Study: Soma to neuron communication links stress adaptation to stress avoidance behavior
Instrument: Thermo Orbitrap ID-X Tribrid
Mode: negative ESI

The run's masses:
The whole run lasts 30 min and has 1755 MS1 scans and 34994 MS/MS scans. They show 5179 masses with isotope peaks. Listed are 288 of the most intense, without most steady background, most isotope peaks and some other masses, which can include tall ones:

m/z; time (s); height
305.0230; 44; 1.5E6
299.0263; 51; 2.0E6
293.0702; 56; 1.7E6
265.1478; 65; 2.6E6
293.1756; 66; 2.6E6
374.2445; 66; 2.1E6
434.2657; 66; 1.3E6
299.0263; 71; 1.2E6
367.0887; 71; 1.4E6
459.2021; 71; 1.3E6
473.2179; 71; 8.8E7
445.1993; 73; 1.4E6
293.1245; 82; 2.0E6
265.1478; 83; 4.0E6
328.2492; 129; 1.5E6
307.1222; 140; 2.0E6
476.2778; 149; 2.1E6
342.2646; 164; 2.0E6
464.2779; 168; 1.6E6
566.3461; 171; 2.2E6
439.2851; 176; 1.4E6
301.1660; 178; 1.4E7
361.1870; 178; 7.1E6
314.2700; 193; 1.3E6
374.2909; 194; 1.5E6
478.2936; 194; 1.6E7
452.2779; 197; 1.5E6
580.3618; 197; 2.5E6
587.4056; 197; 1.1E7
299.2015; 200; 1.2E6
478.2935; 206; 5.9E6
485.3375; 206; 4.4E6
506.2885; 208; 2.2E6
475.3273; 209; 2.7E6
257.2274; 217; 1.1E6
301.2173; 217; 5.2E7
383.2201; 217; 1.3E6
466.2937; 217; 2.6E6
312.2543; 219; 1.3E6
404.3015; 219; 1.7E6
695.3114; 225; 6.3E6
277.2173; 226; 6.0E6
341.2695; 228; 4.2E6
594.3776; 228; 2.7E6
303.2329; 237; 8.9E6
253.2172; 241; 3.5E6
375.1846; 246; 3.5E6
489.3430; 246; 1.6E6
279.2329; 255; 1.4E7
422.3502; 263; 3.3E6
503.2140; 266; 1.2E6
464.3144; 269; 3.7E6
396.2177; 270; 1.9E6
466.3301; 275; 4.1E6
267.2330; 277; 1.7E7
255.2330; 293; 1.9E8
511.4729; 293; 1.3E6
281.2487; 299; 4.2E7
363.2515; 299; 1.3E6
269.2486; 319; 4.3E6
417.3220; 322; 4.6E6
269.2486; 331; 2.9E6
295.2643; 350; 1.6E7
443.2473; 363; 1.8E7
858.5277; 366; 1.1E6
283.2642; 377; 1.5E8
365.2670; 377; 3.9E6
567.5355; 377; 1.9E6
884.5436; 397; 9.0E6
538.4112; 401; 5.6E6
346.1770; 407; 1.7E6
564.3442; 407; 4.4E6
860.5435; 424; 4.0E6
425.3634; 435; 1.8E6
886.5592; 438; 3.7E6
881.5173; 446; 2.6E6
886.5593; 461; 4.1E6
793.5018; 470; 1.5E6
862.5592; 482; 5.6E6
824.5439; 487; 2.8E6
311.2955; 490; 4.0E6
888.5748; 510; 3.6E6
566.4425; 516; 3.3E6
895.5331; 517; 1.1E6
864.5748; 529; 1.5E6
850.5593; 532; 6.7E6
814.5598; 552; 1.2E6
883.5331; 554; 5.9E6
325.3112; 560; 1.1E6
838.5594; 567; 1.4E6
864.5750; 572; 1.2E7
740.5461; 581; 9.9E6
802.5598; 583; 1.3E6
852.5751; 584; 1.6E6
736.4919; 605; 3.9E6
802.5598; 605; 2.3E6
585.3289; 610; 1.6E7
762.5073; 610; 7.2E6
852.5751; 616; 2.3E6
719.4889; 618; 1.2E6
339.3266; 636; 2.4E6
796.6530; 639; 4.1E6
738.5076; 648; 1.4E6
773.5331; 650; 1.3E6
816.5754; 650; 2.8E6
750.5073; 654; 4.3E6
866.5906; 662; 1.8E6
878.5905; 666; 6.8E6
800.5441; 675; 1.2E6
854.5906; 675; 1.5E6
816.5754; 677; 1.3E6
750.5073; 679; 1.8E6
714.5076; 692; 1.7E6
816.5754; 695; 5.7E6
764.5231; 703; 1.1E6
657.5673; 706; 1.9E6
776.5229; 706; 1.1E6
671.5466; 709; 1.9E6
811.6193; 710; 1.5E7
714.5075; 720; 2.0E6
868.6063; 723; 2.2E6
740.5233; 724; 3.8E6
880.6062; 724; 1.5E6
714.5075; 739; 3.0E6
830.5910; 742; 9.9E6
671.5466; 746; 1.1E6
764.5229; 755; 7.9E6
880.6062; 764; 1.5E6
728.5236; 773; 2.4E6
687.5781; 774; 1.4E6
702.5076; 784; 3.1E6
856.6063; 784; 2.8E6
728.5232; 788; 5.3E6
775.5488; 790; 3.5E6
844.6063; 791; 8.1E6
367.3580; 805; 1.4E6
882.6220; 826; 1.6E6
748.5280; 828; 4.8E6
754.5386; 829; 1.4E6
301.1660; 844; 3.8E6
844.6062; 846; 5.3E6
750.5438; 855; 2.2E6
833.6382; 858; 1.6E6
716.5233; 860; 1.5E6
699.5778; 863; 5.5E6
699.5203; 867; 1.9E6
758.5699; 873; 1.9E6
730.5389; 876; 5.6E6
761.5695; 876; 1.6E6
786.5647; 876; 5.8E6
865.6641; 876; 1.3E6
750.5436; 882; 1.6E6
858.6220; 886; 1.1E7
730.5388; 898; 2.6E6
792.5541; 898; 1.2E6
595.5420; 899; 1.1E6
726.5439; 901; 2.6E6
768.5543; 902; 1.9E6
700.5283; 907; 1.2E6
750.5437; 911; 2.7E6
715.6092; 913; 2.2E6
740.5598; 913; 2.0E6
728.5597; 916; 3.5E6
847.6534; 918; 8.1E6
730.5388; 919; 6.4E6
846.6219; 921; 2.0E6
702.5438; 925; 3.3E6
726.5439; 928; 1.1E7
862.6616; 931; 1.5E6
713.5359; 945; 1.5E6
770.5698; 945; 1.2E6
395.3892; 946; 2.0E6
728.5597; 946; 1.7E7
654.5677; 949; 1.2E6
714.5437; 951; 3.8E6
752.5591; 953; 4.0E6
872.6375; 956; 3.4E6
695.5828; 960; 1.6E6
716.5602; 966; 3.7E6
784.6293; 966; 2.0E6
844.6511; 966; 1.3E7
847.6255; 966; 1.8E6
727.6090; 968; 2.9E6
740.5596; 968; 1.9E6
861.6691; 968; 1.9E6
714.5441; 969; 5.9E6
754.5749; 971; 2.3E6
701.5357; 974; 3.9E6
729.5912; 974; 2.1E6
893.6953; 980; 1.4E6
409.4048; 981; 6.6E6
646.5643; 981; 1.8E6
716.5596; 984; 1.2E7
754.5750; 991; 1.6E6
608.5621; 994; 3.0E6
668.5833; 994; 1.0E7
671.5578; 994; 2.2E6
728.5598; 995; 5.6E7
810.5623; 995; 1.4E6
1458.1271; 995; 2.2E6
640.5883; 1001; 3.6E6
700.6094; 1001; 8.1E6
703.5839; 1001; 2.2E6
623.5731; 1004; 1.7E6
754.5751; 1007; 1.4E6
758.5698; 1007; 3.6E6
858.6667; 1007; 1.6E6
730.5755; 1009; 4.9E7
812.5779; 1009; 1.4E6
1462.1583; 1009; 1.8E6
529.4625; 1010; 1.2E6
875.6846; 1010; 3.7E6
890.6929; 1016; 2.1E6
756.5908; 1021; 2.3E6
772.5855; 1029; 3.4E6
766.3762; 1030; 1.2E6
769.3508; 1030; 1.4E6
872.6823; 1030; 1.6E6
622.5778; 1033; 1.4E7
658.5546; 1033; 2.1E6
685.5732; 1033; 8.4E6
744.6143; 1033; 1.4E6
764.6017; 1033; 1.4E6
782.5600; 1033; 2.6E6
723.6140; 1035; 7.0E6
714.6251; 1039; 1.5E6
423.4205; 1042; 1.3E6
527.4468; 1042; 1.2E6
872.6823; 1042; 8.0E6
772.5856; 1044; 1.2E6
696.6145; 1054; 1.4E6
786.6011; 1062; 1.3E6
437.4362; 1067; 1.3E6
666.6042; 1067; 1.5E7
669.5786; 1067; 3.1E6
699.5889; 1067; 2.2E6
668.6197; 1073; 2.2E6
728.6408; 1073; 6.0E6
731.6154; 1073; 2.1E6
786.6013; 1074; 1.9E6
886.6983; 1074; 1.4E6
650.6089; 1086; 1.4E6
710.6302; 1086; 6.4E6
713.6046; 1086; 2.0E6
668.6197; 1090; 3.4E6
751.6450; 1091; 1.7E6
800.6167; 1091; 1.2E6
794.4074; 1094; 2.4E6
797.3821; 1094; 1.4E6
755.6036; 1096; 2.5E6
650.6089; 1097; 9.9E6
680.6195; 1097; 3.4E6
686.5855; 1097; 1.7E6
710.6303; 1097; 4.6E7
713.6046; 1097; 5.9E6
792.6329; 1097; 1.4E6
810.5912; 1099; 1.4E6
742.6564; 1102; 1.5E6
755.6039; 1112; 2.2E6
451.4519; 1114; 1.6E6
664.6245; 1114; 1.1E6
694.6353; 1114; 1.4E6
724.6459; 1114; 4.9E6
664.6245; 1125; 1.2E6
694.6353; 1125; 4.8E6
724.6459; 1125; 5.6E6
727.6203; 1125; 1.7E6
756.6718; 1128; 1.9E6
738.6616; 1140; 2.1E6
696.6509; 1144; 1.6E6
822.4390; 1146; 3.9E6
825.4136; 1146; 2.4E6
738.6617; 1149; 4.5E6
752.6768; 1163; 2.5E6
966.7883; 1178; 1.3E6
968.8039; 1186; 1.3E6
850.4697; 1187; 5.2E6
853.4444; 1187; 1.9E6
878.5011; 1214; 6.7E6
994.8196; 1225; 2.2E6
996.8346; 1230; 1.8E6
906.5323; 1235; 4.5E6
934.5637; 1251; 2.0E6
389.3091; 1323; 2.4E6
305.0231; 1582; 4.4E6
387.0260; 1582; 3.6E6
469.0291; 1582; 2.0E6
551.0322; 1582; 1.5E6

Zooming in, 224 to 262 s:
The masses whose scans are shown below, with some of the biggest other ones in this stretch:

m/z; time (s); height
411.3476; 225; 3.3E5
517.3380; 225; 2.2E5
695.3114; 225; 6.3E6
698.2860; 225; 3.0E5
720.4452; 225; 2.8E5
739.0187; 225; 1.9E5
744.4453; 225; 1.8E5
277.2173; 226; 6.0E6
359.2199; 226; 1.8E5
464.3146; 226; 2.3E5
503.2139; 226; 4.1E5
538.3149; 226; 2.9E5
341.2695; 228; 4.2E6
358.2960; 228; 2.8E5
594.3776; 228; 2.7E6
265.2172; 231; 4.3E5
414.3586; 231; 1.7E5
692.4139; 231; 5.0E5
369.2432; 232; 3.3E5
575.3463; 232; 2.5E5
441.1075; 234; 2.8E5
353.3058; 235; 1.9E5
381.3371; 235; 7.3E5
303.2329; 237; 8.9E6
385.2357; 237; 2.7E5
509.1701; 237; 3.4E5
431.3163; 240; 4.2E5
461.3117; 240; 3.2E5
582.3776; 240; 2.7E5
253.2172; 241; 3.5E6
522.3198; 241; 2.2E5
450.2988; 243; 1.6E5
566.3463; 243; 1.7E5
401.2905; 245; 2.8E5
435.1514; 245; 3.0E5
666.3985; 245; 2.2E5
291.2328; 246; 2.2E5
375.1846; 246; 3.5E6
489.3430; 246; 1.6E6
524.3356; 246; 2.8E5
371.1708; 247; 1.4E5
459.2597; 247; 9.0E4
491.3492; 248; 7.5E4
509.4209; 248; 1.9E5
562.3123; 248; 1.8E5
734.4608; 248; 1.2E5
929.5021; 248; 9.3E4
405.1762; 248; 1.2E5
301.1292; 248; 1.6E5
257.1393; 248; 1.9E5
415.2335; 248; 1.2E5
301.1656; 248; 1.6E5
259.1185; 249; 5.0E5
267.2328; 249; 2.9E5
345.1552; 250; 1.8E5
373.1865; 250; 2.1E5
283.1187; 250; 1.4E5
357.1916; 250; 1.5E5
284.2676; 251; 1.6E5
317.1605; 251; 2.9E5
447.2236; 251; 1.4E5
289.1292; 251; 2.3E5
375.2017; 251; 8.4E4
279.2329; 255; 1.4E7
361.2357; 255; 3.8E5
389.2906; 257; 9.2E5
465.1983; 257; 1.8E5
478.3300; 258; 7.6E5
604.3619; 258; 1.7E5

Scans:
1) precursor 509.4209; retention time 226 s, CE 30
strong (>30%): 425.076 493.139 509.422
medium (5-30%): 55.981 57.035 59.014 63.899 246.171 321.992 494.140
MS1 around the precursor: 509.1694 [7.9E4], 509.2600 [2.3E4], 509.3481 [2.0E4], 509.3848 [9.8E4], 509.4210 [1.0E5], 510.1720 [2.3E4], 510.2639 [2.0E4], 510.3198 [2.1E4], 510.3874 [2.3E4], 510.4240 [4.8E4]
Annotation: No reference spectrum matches. No formula scored well. The spectrum may be mixed.

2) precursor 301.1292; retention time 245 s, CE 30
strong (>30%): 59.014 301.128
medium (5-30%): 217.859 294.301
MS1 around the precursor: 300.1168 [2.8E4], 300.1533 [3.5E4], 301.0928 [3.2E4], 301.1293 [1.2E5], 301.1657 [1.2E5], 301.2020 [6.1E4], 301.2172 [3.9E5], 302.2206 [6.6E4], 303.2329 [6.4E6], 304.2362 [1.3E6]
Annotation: Composition C14H21O7-; not identified further. A better scan would help confirm this. The spectrum may be mixed.
Peaks:
- 59.014 C2H3O2-
- 301.128 precursor

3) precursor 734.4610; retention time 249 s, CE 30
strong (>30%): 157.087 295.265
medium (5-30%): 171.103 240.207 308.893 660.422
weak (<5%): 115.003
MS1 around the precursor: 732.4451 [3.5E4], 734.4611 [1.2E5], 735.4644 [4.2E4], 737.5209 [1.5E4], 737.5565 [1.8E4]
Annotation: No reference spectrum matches. No formula scored well.

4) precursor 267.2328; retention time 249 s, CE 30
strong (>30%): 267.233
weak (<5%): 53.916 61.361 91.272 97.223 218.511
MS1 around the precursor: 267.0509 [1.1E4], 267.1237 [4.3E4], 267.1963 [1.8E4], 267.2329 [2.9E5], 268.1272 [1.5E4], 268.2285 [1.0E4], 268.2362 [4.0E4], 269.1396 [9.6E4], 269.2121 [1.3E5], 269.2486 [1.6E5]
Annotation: Composition C17H31O2-; not identified further. A better scan would help confirm this.

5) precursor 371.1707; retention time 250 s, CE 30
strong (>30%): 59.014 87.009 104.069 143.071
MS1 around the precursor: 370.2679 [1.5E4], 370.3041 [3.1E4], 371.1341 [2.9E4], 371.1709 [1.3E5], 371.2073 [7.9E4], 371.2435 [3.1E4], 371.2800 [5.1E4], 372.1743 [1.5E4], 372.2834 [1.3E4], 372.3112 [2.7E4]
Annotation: Ion formula probably C18H27O8-. The spectrum may be mixed.
Peaks:
- 59.014 C2H3O2-
- 87.009 C3H3O3-
- 143.071 C7H11O3-

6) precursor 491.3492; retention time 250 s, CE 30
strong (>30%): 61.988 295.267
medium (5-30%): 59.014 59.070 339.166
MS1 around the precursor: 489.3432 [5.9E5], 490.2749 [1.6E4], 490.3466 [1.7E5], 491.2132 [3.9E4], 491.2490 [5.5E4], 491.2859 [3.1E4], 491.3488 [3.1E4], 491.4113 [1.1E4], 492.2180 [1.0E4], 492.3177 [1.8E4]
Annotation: Ion formula probably C26H49O8-. What was isolated is the M+2 isotope of that ion. The spectrum may be mixed.

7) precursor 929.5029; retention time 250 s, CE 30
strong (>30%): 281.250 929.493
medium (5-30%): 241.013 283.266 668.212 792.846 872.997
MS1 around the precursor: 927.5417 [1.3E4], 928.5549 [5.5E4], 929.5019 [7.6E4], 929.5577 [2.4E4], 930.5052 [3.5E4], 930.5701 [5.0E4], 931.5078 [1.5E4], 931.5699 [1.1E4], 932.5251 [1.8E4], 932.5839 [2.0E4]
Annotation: A weak lead: PI 38:6;O3, C47H79O16P, [M-H]-.

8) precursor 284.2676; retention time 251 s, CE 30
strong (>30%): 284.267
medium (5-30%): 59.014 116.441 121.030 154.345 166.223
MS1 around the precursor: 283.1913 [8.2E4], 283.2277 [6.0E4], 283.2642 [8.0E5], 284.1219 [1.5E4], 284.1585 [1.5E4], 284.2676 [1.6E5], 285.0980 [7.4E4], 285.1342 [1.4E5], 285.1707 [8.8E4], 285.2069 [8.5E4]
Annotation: Ion formula probably C18H35O2-. What was isolated is the M+1 isotope of that ion.

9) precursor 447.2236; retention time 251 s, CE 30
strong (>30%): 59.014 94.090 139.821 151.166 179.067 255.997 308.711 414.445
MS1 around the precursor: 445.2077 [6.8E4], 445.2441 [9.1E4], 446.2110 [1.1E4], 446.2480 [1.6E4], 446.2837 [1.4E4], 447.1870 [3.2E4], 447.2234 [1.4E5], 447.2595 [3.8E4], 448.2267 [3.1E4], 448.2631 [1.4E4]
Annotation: Composition C21H35O10-; not identified further. A better scan would help confirm this. Some main peaks are unassigned, so the spectrum may be mixed.

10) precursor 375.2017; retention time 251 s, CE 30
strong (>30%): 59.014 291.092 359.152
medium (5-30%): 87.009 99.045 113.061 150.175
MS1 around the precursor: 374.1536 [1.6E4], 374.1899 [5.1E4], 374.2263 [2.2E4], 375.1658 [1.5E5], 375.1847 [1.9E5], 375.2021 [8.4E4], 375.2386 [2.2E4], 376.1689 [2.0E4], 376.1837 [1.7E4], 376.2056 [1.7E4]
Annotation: Ion formula probably C18H31O8-. The spectrum may be mixed.
Peaks:
- 59.014 C2H3O2-
- 87.009 C3H3O3-
- 99.045 C5H7O2-
- 113.061 C6H9O2-

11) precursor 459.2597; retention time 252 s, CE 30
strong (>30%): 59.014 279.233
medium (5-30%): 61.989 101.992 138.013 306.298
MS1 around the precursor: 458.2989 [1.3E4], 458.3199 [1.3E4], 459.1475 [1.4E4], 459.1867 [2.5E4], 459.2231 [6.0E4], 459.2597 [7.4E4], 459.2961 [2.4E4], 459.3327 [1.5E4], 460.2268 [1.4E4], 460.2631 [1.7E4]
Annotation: Ion formula probably C23H39O9-. Another ion of the same compound would help confirm this. The spectrum may be mixed.
Peaks:
- 59.014 C2H3O2-
- 279.233 C18H31O2-

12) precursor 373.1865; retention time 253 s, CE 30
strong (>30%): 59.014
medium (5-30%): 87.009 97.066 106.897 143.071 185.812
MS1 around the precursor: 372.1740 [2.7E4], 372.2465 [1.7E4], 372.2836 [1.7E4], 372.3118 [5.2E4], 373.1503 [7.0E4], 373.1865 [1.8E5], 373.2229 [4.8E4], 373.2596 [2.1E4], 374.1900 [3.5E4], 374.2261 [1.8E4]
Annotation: Composition C18H29O8-; not identified further.
Peaks:
- 59.014 C2H3O2-
- 87.009 C3H3O3-
- 97.066 C6H9O-
- 143.071 C7H11O3-

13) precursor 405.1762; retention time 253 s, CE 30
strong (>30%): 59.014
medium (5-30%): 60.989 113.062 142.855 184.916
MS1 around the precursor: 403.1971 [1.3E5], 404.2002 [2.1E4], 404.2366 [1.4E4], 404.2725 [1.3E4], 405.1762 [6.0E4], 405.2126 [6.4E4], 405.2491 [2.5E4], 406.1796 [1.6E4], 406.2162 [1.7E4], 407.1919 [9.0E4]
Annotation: Composition C18H29O10-; not identified further.
Peaks:
- 59.014 C2H3O2-
- 113.062 C6H9O2-

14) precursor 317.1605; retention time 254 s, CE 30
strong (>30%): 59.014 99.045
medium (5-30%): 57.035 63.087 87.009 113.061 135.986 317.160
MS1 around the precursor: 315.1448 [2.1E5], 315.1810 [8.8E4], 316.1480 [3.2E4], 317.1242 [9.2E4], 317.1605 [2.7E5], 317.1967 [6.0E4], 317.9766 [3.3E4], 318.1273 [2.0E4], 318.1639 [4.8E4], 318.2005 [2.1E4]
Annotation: Composition C15H25O7-; not identified further.
Peaks:
- 57.035 C3H5O-
- 59.014 C2H3O2-
- 87.009 C3H3O3-
- 99.045 C5H7O2-
- 113.061 C6H9O2-
- 317.160 precursor

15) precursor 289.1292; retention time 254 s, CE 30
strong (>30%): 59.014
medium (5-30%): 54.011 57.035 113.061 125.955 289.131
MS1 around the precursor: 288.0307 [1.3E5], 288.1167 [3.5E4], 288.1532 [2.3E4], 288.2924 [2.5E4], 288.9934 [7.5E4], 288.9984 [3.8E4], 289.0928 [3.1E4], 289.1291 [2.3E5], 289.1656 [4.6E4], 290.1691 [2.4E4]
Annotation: Ion formula probably C13H21O7-.
Peaks:
- 57.035 C3H5O-
- 59.014 C2H3O2-
- 113.061 C6H9O2-
- 289.131 precursor

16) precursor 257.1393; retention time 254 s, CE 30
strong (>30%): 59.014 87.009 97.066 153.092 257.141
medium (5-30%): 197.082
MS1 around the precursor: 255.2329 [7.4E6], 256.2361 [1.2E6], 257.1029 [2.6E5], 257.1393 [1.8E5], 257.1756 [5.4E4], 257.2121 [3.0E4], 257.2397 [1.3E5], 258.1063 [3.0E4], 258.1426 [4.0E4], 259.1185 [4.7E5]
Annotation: Composition C13H21O5-; not identified further.
Peaks:
- 59.014 C2H3O2-
- 87.009 C3H3O3-
- 97.066 C6H9O-
- 153.092 C9H13O2-
- 197.082 C10H13O4-
- 257.141 precursor

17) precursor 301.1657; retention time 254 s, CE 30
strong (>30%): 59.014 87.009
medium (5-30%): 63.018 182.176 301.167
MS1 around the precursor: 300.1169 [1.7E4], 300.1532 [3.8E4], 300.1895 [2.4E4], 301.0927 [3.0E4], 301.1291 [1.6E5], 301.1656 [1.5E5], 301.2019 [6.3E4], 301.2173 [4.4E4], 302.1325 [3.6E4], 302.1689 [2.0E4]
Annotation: Composition C15H25O6-; not identified further.
Peaks:
- 59.014 C2H3O2-
- 87.009 C3H3O3-
- 301.167 precursor

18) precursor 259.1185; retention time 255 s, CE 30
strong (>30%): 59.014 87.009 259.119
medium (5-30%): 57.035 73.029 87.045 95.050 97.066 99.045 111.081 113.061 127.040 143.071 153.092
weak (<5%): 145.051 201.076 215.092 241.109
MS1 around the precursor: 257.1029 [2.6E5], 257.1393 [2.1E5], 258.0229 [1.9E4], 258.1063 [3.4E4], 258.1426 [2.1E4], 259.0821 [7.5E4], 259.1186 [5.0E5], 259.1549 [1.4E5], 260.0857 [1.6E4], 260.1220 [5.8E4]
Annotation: Composition C12H19O6-; not identified further.
Peaks:
- 57.035 C3H5O-
- 59.014 C2H3O2-
- 73.029 C3H5O2-
- 87.009 C3H3O3-
- 87.045 C4H7O2-
- 95.050 C6H7O-
- 97.066 C6H9O-
- 99.045 C5H7O2-
- 111.081 C7H11O-
- 113.061 C6H9O2-
- 127.040 C6H7O3-
- 143.071 C7H11O3-
- 145.051 C6H9O4-
- 153.092 C9H13O2-
- 201.076 C9H13O5-
- 215.092 C10H15O5-
- 241.109 C12H17O5-
- 259.119 precursor

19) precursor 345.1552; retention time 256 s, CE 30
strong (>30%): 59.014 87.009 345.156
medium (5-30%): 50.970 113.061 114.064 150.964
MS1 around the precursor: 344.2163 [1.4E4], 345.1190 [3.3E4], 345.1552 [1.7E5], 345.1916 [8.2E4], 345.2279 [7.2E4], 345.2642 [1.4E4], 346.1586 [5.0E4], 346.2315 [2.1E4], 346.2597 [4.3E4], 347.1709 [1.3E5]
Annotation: Composition C16H25O8-; not identified further.
Peaks:
- 59.014 C2H3O2-
- 87.009 C3H3O3-
- 113.061 C6H9O2-
- 345.156 precursor

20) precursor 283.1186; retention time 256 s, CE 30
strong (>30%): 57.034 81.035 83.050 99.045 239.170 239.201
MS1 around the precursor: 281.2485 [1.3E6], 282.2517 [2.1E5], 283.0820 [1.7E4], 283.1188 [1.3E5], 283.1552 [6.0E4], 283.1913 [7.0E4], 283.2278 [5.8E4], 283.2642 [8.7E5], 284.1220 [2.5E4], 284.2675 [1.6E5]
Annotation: Composition C14H19O6-; not identified further.
Possible structures for C14H20O6 [M-H]- (probability):
- Clonostachydiol, CC1CCC(O)C=CC(=O)OC(C)C(O)C=CC(=O)O1 (18%)
- 10-epi-colletodiol, CC1CC=CC(=O)OC(C)CC(O)C(O)C=CC(=O)O1 (4%)
- something else (78%)
Peaks:
- 57.034 C3H5O-
- 81.035 C5H5O-
- 83.050 C5H7O-
- 99.045 C5H7O2-

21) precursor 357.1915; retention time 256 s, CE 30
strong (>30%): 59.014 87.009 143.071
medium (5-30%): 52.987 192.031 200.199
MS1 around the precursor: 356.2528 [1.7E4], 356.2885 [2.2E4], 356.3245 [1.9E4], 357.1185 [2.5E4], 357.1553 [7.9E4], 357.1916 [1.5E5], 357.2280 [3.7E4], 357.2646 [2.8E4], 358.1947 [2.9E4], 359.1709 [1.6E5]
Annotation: Composition C18H29O7-; not identified further.
Peaks:
- 59.014 C2H3O2-
- 87.009 C3H3O3-
- 143.071 C7H11O3-

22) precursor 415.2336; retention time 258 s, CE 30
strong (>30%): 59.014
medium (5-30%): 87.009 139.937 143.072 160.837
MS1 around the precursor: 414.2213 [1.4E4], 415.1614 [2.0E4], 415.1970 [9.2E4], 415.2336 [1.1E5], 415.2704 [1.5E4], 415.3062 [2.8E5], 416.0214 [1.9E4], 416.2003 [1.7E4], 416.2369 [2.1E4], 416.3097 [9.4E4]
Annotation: Composition C21H35O8-; not identified further.
Peaks:
- 59.014 C2H3O2-
- 87.009 C3H3O3-
- 143.072 C7H11O3-

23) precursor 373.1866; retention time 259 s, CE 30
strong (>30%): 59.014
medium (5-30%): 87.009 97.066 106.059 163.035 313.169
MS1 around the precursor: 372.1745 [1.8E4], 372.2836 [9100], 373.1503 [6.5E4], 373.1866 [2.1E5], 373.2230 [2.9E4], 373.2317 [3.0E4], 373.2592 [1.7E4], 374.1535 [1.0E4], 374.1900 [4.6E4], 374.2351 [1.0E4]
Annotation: Composition C18H29O8-; not identified further.
Peaks:
- 59.014 C2H3O2-
- 87.009 C3H3O3-
- 97.066 C6H9O-

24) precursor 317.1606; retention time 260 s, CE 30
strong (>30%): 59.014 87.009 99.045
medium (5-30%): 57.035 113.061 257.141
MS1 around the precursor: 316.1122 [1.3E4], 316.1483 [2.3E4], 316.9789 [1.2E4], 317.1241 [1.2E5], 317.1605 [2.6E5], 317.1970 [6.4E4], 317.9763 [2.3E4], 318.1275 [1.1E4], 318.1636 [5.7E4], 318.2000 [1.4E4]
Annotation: Composition C15H25O7-; not identified further.
Peaks:
- 57.035 C3H5O-
- 59.014 C2H3O2-
- 87.009 C3H3O3-
- 99.045 C5H7O2-
- 113.061 C6H9O2-

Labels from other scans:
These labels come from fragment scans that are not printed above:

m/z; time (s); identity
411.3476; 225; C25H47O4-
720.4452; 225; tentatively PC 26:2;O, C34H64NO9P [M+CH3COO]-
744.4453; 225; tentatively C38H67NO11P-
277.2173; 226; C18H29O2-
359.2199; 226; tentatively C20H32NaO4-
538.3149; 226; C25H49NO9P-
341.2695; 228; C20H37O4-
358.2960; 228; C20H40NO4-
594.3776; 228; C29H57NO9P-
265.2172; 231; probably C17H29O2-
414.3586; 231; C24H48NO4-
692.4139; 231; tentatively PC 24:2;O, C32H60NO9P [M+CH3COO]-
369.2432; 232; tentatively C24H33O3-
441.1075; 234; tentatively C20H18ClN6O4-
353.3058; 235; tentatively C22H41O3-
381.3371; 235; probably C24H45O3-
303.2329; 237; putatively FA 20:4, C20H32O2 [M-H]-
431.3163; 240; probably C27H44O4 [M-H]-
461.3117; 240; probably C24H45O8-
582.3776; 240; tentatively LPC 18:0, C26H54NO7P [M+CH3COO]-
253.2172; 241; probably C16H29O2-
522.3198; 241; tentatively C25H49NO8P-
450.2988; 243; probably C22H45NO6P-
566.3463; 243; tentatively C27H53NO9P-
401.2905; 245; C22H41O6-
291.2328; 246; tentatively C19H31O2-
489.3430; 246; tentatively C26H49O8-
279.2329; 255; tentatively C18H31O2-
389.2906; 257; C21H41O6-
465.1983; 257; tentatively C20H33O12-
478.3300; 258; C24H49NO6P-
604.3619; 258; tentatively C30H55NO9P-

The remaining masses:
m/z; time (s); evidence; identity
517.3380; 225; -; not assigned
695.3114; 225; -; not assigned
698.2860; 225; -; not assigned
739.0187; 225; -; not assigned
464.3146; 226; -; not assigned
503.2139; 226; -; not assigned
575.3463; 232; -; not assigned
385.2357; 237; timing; probably [M-H+CH3COONa]- of the molecule that gives 303.2329 (putatively FA 20:4)
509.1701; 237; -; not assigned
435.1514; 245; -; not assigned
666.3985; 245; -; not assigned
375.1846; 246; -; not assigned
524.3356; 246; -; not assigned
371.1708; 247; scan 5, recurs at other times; tentatively C18H27O8- (the spectrum may be mixed) (perhaps background, or a peak's tail)
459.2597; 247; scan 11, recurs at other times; tentatively C23H39O9- (the spectrum may be mixed) (perhaps background, or a peak's tail)
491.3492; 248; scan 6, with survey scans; probably an isotope peak of 489.3430
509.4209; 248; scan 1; not assigned
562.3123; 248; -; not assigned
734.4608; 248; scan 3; not assigned
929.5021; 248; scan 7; tentatively PI 38:6;O3, C47H79O16P [M-H]-
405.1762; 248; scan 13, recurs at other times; C18H29O10- (perhaps background, or a peak's tail)
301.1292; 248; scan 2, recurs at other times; probably C14H21O7- (the spectrum may be mixed) (perhaps background, or a peak's tail)
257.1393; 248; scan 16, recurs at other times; C13H21O5- (perhaps background, or a peak's tail)
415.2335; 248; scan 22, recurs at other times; C21H35O8- (perhaps background, or a peak's tail)
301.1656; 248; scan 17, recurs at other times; C15H25O6- (perhaps background, or a peak's tail)
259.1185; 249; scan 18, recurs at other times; C12H19O6- (perhaps background, or a peak's tail)
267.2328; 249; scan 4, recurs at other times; probably C17H31O2- (perhaps background, or a peak's tail)
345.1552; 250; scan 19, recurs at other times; C16H25O8- (perhaps background, or a peak's tail)
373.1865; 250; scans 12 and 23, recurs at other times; C18H29O8- (perhaps background, or a peak's tail)
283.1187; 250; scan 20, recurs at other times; C14H19O6- (perhaps background, or a peak's tail)
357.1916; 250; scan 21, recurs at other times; C18H29O7- (perhaps background, or a peak's tail)
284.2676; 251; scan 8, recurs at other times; perhaps an isotope peak of C18H35O2- (perhaps background, or a peak's tail)
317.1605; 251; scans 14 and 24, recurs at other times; C15H25O7- (perhaps background, or a peak's tail)
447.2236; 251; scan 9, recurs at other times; probably C21H35O10- (the spectrum may be mixed) (perhaps background, or a peak's tail)
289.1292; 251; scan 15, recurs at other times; tentatively C13H21O7- (perhaps background, or a peak's tail)
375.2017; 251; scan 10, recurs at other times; tentatively C18H31O8- (the spectrum may be mixed) (perhaps background, or a peak's tail)
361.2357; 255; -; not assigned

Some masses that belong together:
- At 237 s, 2 masses probably come from one molecule, putatively FA 20:4 (C20H32O2): 303.2329 [M-H]- and 385.2357 [M-H+CH3COONa]-.